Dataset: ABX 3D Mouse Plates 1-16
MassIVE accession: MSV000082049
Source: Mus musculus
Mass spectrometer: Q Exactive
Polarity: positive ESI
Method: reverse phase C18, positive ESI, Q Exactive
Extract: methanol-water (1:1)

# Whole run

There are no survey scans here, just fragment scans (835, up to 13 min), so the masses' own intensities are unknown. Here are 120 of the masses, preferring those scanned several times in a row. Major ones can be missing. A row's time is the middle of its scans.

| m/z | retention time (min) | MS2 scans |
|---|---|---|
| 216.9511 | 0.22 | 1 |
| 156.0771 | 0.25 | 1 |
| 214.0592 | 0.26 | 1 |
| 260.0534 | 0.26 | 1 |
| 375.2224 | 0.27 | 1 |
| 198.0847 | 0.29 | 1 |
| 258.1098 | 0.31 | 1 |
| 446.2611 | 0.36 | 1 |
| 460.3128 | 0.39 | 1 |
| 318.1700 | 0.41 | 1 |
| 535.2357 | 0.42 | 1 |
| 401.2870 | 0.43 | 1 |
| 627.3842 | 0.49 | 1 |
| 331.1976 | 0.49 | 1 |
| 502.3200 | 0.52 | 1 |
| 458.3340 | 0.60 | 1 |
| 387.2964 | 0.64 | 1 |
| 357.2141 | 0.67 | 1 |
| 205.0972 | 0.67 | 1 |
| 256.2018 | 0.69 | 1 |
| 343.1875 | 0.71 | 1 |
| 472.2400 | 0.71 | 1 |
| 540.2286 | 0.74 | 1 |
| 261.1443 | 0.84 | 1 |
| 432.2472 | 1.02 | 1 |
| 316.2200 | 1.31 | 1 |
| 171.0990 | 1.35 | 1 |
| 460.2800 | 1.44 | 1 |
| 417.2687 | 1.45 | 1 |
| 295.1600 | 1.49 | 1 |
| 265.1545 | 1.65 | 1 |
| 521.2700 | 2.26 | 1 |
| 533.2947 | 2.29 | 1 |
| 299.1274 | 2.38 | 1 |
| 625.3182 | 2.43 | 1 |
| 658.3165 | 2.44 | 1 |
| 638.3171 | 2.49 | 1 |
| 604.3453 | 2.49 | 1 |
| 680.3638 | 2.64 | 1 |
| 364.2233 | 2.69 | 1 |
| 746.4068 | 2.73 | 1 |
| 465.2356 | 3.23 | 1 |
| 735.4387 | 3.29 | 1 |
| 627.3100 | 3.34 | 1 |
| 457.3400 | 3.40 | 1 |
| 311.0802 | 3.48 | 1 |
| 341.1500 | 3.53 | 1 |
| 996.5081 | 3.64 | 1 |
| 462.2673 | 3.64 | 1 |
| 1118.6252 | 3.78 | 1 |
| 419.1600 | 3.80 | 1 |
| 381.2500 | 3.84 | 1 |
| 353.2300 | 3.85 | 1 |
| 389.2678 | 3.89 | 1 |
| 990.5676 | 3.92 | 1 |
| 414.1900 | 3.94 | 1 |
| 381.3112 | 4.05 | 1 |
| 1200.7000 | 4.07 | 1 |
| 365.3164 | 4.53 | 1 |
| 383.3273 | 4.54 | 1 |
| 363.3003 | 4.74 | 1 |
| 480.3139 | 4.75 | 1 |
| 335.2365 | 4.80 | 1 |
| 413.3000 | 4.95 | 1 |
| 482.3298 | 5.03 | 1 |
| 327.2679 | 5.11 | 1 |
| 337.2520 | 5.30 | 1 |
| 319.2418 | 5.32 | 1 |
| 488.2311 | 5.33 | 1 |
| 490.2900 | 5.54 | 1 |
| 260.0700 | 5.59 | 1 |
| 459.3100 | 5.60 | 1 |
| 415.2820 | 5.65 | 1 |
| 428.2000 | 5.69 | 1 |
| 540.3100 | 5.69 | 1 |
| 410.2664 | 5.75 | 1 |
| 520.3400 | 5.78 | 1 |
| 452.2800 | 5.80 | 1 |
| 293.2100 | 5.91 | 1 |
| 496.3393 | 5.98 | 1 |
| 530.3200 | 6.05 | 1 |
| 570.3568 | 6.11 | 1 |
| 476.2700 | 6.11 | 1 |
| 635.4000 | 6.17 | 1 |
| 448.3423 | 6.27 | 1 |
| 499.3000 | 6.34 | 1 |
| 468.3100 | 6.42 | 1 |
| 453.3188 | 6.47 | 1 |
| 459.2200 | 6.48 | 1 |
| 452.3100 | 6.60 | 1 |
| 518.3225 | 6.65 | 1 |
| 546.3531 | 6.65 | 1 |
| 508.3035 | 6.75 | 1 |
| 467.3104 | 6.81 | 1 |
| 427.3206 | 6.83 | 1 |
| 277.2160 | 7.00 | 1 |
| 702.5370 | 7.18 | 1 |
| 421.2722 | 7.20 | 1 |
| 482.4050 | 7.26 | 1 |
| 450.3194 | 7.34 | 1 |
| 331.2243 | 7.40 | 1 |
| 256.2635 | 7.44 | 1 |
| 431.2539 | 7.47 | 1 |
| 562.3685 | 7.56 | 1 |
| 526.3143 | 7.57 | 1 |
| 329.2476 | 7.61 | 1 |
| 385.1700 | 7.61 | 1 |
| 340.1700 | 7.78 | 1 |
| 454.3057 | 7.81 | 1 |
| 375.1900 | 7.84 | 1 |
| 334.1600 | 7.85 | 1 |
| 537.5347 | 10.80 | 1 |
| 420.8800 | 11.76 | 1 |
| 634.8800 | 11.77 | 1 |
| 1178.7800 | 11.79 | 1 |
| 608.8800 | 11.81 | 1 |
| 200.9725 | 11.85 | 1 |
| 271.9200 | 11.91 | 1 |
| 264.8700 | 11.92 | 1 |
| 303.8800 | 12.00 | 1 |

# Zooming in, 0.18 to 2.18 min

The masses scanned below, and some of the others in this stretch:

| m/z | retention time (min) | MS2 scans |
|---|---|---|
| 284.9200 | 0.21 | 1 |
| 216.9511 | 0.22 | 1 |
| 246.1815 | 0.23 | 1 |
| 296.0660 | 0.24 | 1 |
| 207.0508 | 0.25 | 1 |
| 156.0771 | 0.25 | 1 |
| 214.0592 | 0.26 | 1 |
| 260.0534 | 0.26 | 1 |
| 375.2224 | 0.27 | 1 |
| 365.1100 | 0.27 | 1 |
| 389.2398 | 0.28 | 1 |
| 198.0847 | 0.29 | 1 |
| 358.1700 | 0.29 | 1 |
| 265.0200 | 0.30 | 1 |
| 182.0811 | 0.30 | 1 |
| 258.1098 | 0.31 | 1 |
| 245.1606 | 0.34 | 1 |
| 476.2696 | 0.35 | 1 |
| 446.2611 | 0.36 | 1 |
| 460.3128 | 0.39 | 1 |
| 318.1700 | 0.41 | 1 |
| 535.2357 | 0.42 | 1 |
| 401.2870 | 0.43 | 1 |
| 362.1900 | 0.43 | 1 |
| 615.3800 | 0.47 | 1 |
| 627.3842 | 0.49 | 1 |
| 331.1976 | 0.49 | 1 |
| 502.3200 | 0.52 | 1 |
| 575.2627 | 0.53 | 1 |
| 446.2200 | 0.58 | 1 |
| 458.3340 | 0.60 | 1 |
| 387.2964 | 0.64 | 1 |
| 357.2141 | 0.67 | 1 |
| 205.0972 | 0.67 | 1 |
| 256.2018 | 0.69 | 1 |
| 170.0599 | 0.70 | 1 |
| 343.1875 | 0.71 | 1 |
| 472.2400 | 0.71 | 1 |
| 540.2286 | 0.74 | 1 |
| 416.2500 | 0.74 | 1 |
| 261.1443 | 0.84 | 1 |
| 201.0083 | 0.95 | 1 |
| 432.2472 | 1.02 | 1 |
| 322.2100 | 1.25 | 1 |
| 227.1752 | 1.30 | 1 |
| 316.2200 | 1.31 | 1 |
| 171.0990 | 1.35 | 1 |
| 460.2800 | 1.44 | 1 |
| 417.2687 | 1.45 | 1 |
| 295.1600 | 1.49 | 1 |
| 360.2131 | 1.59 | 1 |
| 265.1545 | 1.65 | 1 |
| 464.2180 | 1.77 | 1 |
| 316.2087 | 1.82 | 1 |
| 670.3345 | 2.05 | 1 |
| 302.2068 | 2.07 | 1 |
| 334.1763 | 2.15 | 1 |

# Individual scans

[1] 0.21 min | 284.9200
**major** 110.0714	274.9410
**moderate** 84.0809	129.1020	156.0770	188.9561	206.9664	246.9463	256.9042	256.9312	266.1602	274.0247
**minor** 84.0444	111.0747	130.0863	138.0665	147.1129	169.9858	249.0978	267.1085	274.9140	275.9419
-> Reads as inorganic or metal-containing ion. This scan alone may not settle the call. (p = 0.78)

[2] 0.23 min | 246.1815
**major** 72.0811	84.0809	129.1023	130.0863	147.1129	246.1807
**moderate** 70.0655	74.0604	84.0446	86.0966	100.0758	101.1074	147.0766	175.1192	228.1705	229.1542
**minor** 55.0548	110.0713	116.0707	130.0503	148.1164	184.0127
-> Tentatively Valyllysine, CC(C)C(N)C(=O)NC(CCCCN)C(=O)O or a related isomer (C11H23N3O3, [M+H]+). (p = 0.60). Likely class: Carboxylic acids and derivatives.
Peak formulas, by exact mass: 70.0655 = C4H8N+ (C7H16N2O3 lost); 72.0811 = C4H10N+ (C7H14N2O3 lost); 74.0604 = C3H8NO+ (C8H16N2O2 lost); 84.0446 = C4H6NO+ (C7H18N2O2 lost); 84.0809 = C5H10N+ (C6H14N2O3 lost); 86.0966 = C5H12N+ (C6H12N2O3 lost); 100.0758 = C5H10NO+ (C6H14N2O2 lost); 101.1074 = C5H13N2+ (C6H11NO3 lost); 129.1023 = C6H13N2O+ (C5H11NO2 lost); 130.0503 = C5H8NO3+ (C6H16N2 lost); 130.0863 = C6H12NO2+ (C5H12N2O lost); 147.0766 = C5H11N2O3+ (C6H13N lost); 147.1129 = C6H15N2O2+ (C5H9NO lost); 228.1705 = C11H22N3O2+ (H2O lost); 229.1542 = C11H21N2O3+ (NH3 lost); 246.1807 = precursor

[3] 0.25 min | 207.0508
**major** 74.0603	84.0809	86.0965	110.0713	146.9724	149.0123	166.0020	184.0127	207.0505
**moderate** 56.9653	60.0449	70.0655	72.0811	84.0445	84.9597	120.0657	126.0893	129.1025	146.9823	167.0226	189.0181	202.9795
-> By mass alone: 110.0713 C5H8N3+, 84.0445 C4H6NO+, 60.0449 C2H6NO+. Possible markers: 110.0713 (histidine immonium). No formula scored well. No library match.

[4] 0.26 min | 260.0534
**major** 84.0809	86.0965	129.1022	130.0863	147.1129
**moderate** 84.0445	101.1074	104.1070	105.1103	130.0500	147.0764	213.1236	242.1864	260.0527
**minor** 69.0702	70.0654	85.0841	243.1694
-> By mass alone: 130.0500 C5H8NO3+, 104.1070 C5H14NO+, 84.0445 C4H6NO+. No formula scored well. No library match.

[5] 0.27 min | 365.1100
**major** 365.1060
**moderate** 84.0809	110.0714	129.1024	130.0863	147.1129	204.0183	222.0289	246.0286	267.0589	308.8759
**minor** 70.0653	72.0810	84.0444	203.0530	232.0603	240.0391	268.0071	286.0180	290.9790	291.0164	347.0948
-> By mass alone: 147.1129 C6H15N2O2+, 130.0863 C6H12NO2+, 129.1024 C6H13N2O+, 110.0714 C5H8N3+, 84.0809 C5H10N+, 84.0444 C4H6NO+, 72.0810 C4H10N+, 70.0653 C4H8N+. Possible markers: 110.0714 (histidine immonium), 84.0809 (lysine or pipecolate immonium), 84.0444 (glutamate or glutamine fragment). No formula scored well. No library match.

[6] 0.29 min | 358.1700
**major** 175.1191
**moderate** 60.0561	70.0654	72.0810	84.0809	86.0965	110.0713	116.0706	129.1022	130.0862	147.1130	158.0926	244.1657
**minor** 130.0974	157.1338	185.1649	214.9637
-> By mass alone: 158.0926 C6H12N3O2+, 147.1130 C6H15N2O2+, 130.0862 C6H12NO2+, 129.1022 C6H13N2O+, 116.0706 C5H10NO2+, 110.0713 C5H8N3+, 86.0965 C5H12N+, 84.0809 C5H10N+, 72.0810 C4H10N+, 70.0654 C4H8N+. Possible markers: 70.0654 (proline immonium). No formula scored well. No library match.

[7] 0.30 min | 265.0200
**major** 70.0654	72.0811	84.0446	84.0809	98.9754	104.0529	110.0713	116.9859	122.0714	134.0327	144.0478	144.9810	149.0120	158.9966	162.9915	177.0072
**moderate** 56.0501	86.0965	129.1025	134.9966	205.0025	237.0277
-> Probably not a sample metabolite as such: calcium adduct ion, CaC5H14O8Na+. This scan alone may not settle the call. (p = 0.73)

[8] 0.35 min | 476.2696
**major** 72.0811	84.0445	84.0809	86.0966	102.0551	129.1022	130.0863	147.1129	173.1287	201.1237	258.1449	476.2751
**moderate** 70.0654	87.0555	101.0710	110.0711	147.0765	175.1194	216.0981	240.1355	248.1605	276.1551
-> By mass alone: 173.1287 C8H17N2O2+, 147.1129 C6H15N2O2+, 147.0765 C5H11N2O3+, 130.0863 C6H12NO2+, 129.1022 C6H13N2O+, 110.0711 C5H8N3+, 102.0551 C4H8NO2+, 101.0710 C4H9N2O+, 87.0555 C3H7N2O+, 86.0966 C5H12N+, 84.0809 C5H10N+, 84.0445 C4H6NO+, 72.0811 C4H10N+, 70.0654 C4H8N+. Possible markers: 86.0966 (leucine or isoleucine immonium), 84.0809 (lysine or pipecolate immonium), 84.0445 (glutamate or glutamine fragment). No formula scored well. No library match.

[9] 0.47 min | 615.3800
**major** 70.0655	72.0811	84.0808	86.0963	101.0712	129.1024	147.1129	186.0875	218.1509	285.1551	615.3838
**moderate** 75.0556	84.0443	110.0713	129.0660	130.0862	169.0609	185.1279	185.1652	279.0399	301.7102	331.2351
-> Likely formula C27H50N8O8 ([M+H]+, ion C27H51N8O8+). This scan alone may not settle the call. (p = 0.89).
Peak formulas, by exact mass: 70.0655 = C4H8N+; 72.0811 = C4H10N+; 75.0556 = C2H7N2O+; 84.0443 = C4H6NO+; 84.0808 = C5H10N+; 86.0963 = C5H12N+; 101.0712 = C4H9N2O+; 110.0713 = C5H8N3+; 129.0660 = C5H9N2O2+; 129.1024 = C6H13N2O+; 130.0862 = C6H12NO2+; 147.1129 = C6H15N2O2+; 169.0609 = C7H9N2O3+; 185.1279 = C9H17N2O2+; 185.1652 = C10H21N2O+; 186.0875 = C7H12N3O3+; 218.1509 = C9H20N3O3+; 615.3838 = precursor

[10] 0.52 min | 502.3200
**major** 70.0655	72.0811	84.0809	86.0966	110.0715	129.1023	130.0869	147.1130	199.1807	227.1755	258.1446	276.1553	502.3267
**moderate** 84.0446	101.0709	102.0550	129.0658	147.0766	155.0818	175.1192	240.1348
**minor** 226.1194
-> By mass alone: 155.0818 C7H11N2O2+, 147.1130 C6H15N2O2+, 147.0766 C5H11N2O3+, 130.0869 C6H12NO2+, 129.1023 C6H13N2O+, 129.0658 C5H9N2O2+, 110.0715 C5H8N3+, 102.0550 C4H8NO2+, 101.0709 C4H9N2O+, 86.0966 C5H12N+, 84.0809 C5H10N+, 84.0446 C4H6NO+, 72.0811 C4H10N+, 70.0655 C4H8N+. Possible markers: 110.0715 (histidine immonium), 86.0966 (leucine or isoleucine immonium), 84.0809 (lysine or pipecolate immonium). No formula scored well. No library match.

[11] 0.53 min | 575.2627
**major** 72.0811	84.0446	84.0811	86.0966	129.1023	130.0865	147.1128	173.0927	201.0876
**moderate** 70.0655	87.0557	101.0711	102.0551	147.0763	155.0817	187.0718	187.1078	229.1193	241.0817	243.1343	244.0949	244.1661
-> By mass alone: 173.0927 C7H13N2O3+, 155.0817 C7H11N2O2+, 147.1128 C6H15N2O2+, 147.0763 C5H11N2O3+, 130.0865 C6H12NO2+, 129.1023 C6H13N2O+, 102.0551 C4H8NO2+, 101.0711 C4H9N2O+, 87.0557 C3H7N2O+, 86.0966 C5H12N+, 84.0811 C5H10N+, 84.0446 C4H6NO+, 72.0811 C4H10N+, 70.0655 C4H8N+. Possible markers: 86.0966 (leucine or isoleucine immonium), 84.0811 (lysine or pipecolate immonium), 84.0446 (glutamate or glutamine fragment). No formula scored well. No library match.

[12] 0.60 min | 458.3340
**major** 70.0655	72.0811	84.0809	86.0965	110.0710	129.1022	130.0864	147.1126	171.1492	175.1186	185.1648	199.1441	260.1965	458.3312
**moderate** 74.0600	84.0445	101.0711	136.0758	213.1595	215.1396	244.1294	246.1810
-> By mass alone: 171.1492 C9H19N2O+, 147.1126 C6H15N2O2+, 136.0758 C8H10NO+, 130.0864 C6H12NO2+, 129.1022 C6H13N2O+, 110.0710 C5H8N3+, 101.0711 C4H9N2O+, 86.0965 C5H12N+, 84.0809 C5H10N+, 84.0445 C4H6NO+, 74.0600 C3H8NO+, 72.0811 C4H10N+, 70.0655 C4H8N+. Possible markers: 110.0710 (histidine immonium), 86.0965 (leucine or isoleucine immonium), 84.0809 (lysine or pipecolate immonium). Tentative formulas, best first: C22H44N5O5+ 0.39. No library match.

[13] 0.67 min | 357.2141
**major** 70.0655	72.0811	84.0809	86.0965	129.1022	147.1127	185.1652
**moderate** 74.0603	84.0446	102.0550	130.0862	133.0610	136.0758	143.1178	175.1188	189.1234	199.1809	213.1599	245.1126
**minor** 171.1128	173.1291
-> Best ion formula, uncertain: C16H29N4O5+. Another ion of the same compound would help confirm this. (p = 0.78).
Peak formulas, by exact mass: 70.0655 = C4H8N+; 72.0811 = C4H10N+; 74.0603 = C3H8NO+; 84.0446 = C4H6NO+; 84.0809 = C5H10N+; 86.0965 = C5H12N+; 102.0550 = C4H8NO2+; 129.1022 = C6H13N2O+; 130.0862 = C6H12NO2+; 133.0610 = C4H9N2O3+; 136.0758 = C8H10NO+; 143.1178 = C7H15N2O+; 147.1127 = C6H15N2O2+; 173.1291 = C8H17N2O2+ (C8H12N2O3 lost); 175.1188 = C6H15N4O2+ (C10H14O3 lost); 185.1652 = C10H21N2O+ (C6H8N2O4 lost); 189.1234 = C8H17N2O3+ (C8H12N2O2 lost); 199.1809 = C11H23N2O+ (C5H6N2O4 lost); 213.1599 = C11H21N2O2+ (C5H8N2O3 lost); 245.1126 = C10H17N2O5+ (C6H12N2 lost)

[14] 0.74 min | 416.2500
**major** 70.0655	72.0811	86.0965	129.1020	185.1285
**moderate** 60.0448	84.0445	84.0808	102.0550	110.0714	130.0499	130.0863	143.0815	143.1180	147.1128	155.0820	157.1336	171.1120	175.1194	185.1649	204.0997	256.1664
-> Best ion formula, uncertain: C18H34N5O6+. (p = 0.69).
Peak formulas, by exact mass: 60.0448 = C2H6NO+; 70.0655 = C4H8N+; 72.0811 = C4H10N+; 84.0445 = C4H6NO+; 84.0808 = C5H10N+; 86.0965 = C5H12N+; 102.0550 = C4H8NO2+; 110.0714 = C5H8N3+; 129.1020 = C6H13N2O+; 130.0499 = C5H8NO3+; 130.0863 = C6H12NO2+; 143.0815 = C6H11N2O2+; 143.1180 = C7H15N2O+; 147.1128 = C6H15N2O2+; 155.0820 = C7H11N2O2+; 157.1336 = C8H17N2O+; 175.1194 = C6H15N4O2+; 185.1285 = C9H17N2O2+; 185.1649 = C10H21N2O+; 256.1664 = C12H22N3O3+ (C6H12N2O3 lost)

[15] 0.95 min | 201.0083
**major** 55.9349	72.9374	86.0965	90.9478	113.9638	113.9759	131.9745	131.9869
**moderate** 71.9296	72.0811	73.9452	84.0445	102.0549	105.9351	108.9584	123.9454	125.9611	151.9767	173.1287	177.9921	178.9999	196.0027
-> Reads as inorganic or metal-containing ion. (p = 0.80)

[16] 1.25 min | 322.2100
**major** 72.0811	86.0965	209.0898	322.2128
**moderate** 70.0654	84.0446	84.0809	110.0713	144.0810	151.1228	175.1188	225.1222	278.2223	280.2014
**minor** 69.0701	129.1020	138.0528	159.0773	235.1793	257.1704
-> By mass alone: 151.1228 C9H15N2+, 110.0713 C5H8N3+, 86.0965 C5H12N+, 84.0809 C5H10N+, 84.0446 C4H6NO+, 72.0811 C4H10N+, 70.0654 C4H8N+, 69.0701 C5H9+. Possible markers: 110.0713 (histidine immonium), 86.0965 (leucine or isoleucine immonium), 84.0809 (lysine or pipecolate immonium). No formula scored well. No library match.

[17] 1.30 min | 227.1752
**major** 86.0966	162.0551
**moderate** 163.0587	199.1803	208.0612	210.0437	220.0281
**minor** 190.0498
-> Best ion formula, uncertain: C12H23N2O2+. Much of the strong signal is not assigned to this ion.

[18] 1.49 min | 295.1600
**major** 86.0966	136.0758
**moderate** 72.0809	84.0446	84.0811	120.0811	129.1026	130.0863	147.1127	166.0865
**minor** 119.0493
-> By mass alone: 147.1127 C6H15N2O2+, 136.0758 C8H10NO+, 130.0863 C6H12NO2+, 129.1026 C6H13N2O+, 120.0811 C8H10N+, 86.0966 C5H12N+, 84.0811 C5H10N+, 84.0446 C4H6NO+, 72.0809 C4H10N+. Possible markers: 136.0758 (tyrosine immonium), 86.0966 (leucine or isoleucine immonium). No formula scored well. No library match.

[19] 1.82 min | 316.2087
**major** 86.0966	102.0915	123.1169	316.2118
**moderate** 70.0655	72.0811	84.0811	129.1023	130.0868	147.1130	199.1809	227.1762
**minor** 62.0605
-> By mass alone: 123.1169 C9H15+, 102.0915 C5H12NO+, 86.0966 C5H12N+, 84.0811 C5H10N+, 72.0811 C4H10N+, 70.0655 C4H8N+. Possible markers: 86.0966 (leucine or isoleucine immonium). No formula scored well. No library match.

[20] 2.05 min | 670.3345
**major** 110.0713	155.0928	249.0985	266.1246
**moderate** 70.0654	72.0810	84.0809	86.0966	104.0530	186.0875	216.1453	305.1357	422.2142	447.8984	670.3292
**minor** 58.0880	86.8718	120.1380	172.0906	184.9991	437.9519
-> Likely formula C28H47N9O8S ([M+H]+, ion C28H48N9O8S+). (p = 0.79).
Peak formulas, by exact mass: 70.0654 = C4H8N+; 72.0810 = C4H10N+; 84.0809 = C5H10N+; 86.0966 = C5H12N+; 104.0530 = C4H10NS+; 110.0713 = C5H8N3+; 155.0928 = C6H11N4O+; 172.0906 = C7H14N3S+; 186.0875 = C7H12N3O3+; 216.1453 = C8H18N5O2+; 249.0985 = C11H13N4O3+; 670.3292 = precursor

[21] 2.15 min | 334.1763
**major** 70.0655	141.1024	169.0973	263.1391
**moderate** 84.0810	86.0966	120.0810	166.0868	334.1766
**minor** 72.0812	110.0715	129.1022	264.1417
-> Tentatively Ala-Pro-Phe, CC(N)C(=O)N1CCCC1C(=O)NC(Cc1ccccc1)C(=O)O or a related isomer (C17H23N3O4, [M+H]+). (p = 0.64).
Peak formulas, by exact mass: 70.0655 = C4H8N+; 72.0812 = C4H10N+; 84.0810 = C5H10N+; 86.0966 = C5H12N+; 120.0810 = C8H10N+; 141.1024 = C7H13N2O+ (C10H11NO3 lost); 166.0868 = C9H12NO2+ (C8H12N2O2 lost); 169.0973 = C8H13N2O2+ (C9H11NO2 lost); 263.1391 = C14H19N2O3+ (C3H5NO lost); 334.1766 = precursor

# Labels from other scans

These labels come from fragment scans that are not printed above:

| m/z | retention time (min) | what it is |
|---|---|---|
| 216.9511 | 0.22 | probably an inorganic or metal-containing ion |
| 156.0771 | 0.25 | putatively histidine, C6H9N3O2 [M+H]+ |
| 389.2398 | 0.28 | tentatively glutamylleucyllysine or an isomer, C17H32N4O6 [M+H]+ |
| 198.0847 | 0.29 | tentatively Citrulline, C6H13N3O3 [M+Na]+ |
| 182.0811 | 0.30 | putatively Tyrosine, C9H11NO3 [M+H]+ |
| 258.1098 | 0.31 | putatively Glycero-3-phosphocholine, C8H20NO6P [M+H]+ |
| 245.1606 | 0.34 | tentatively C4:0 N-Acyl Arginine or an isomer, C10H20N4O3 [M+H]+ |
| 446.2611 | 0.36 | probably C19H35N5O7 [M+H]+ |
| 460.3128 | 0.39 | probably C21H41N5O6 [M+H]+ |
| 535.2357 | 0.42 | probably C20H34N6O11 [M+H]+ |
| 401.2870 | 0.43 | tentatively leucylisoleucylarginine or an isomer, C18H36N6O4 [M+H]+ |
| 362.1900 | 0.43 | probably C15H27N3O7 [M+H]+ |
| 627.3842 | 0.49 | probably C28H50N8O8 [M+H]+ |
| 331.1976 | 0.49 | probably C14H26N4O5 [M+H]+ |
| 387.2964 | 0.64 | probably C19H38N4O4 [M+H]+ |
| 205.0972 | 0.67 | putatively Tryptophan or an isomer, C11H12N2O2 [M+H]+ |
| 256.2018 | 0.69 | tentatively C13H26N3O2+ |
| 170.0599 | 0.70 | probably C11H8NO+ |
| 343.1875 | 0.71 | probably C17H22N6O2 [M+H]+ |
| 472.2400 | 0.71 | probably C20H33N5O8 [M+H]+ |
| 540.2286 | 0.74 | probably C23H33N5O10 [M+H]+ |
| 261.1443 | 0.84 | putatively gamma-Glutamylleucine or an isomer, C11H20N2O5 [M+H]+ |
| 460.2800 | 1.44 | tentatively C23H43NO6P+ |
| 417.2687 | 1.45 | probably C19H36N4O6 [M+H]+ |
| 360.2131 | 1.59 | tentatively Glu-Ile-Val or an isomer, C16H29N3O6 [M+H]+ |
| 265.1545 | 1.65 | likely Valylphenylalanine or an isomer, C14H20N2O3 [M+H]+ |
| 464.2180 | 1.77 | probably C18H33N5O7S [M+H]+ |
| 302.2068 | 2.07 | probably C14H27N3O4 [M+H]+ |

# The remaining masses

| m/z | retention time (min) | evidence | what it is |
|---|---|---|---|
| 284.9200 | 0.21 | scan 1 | probably an inorganic or metal-containing ion |
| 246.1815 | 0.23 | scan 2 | tentatively Valyllysine or an isomer, C11H23N3O3 [M+H]+ |
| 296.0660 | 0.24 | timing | probably [M+K]+ of the molecule that gives 258.1098 (putatively Glycero-3-phosphocholine) |
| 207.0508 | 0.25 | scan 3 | unknown |
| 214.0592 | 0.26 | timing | probably [M+K]+ of the molecule that gives 198.0847 (tentatively Citrulline) |
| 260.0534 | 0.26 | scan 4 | unknown |
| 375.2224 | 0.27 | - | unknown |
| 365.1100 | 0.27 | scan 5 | unknown |
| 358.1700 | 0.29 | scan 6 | unknown |
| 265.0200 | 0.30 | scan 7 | probably a calcium adduct ion |
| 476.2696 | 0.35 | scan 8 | unknown |
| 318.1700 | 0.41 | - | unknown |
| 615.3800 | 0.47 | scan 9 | probably C27H50N8O8 [M+H]+ |
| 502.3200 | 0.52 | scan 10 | unknown |
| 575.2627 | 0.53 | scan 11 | unknown |
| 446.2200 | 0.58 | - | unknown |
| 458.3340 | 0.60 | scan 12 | unknown |
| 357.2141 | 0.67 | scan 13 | tentatively C16H29N4O5+ |
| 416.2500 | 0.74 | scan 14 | tentatively C18H34N5O6+ |
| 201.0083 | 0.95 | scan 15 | probably an inorganic or metal-containing ion |
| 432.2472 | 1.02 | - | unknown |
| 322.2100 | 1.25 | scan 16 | unknown |
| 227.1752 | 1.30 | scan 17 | tentatively C12H23N2O2+ (the spectrum may be mixed) |
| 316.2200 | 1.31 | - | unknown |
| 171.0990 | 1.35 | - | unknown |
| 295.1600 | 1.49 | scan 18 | unknown |
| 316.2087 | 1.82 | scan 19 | unknown |
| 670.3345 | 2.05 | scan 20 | probably C28H47N9O8S [M+H]+ |
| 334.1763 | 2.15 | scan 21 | tentatively Ala-Pro-Phe or an isomer, C17H23N3O4 [M+H]+ |

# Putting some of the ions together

- At 0.29 min, 2 masses probably come from one molecule, tentatively Citrulline (C6H13N3O3): 198.0847 [M+Na]+ and 214.0592 [M+K]+.
- At 0.31 min, 2 masses probably come from one molecule, putatively Glycero-3-phosphocholine (C8H20NO6P): 258.1098 [M+H]+ and 296.0660 [M+K]+.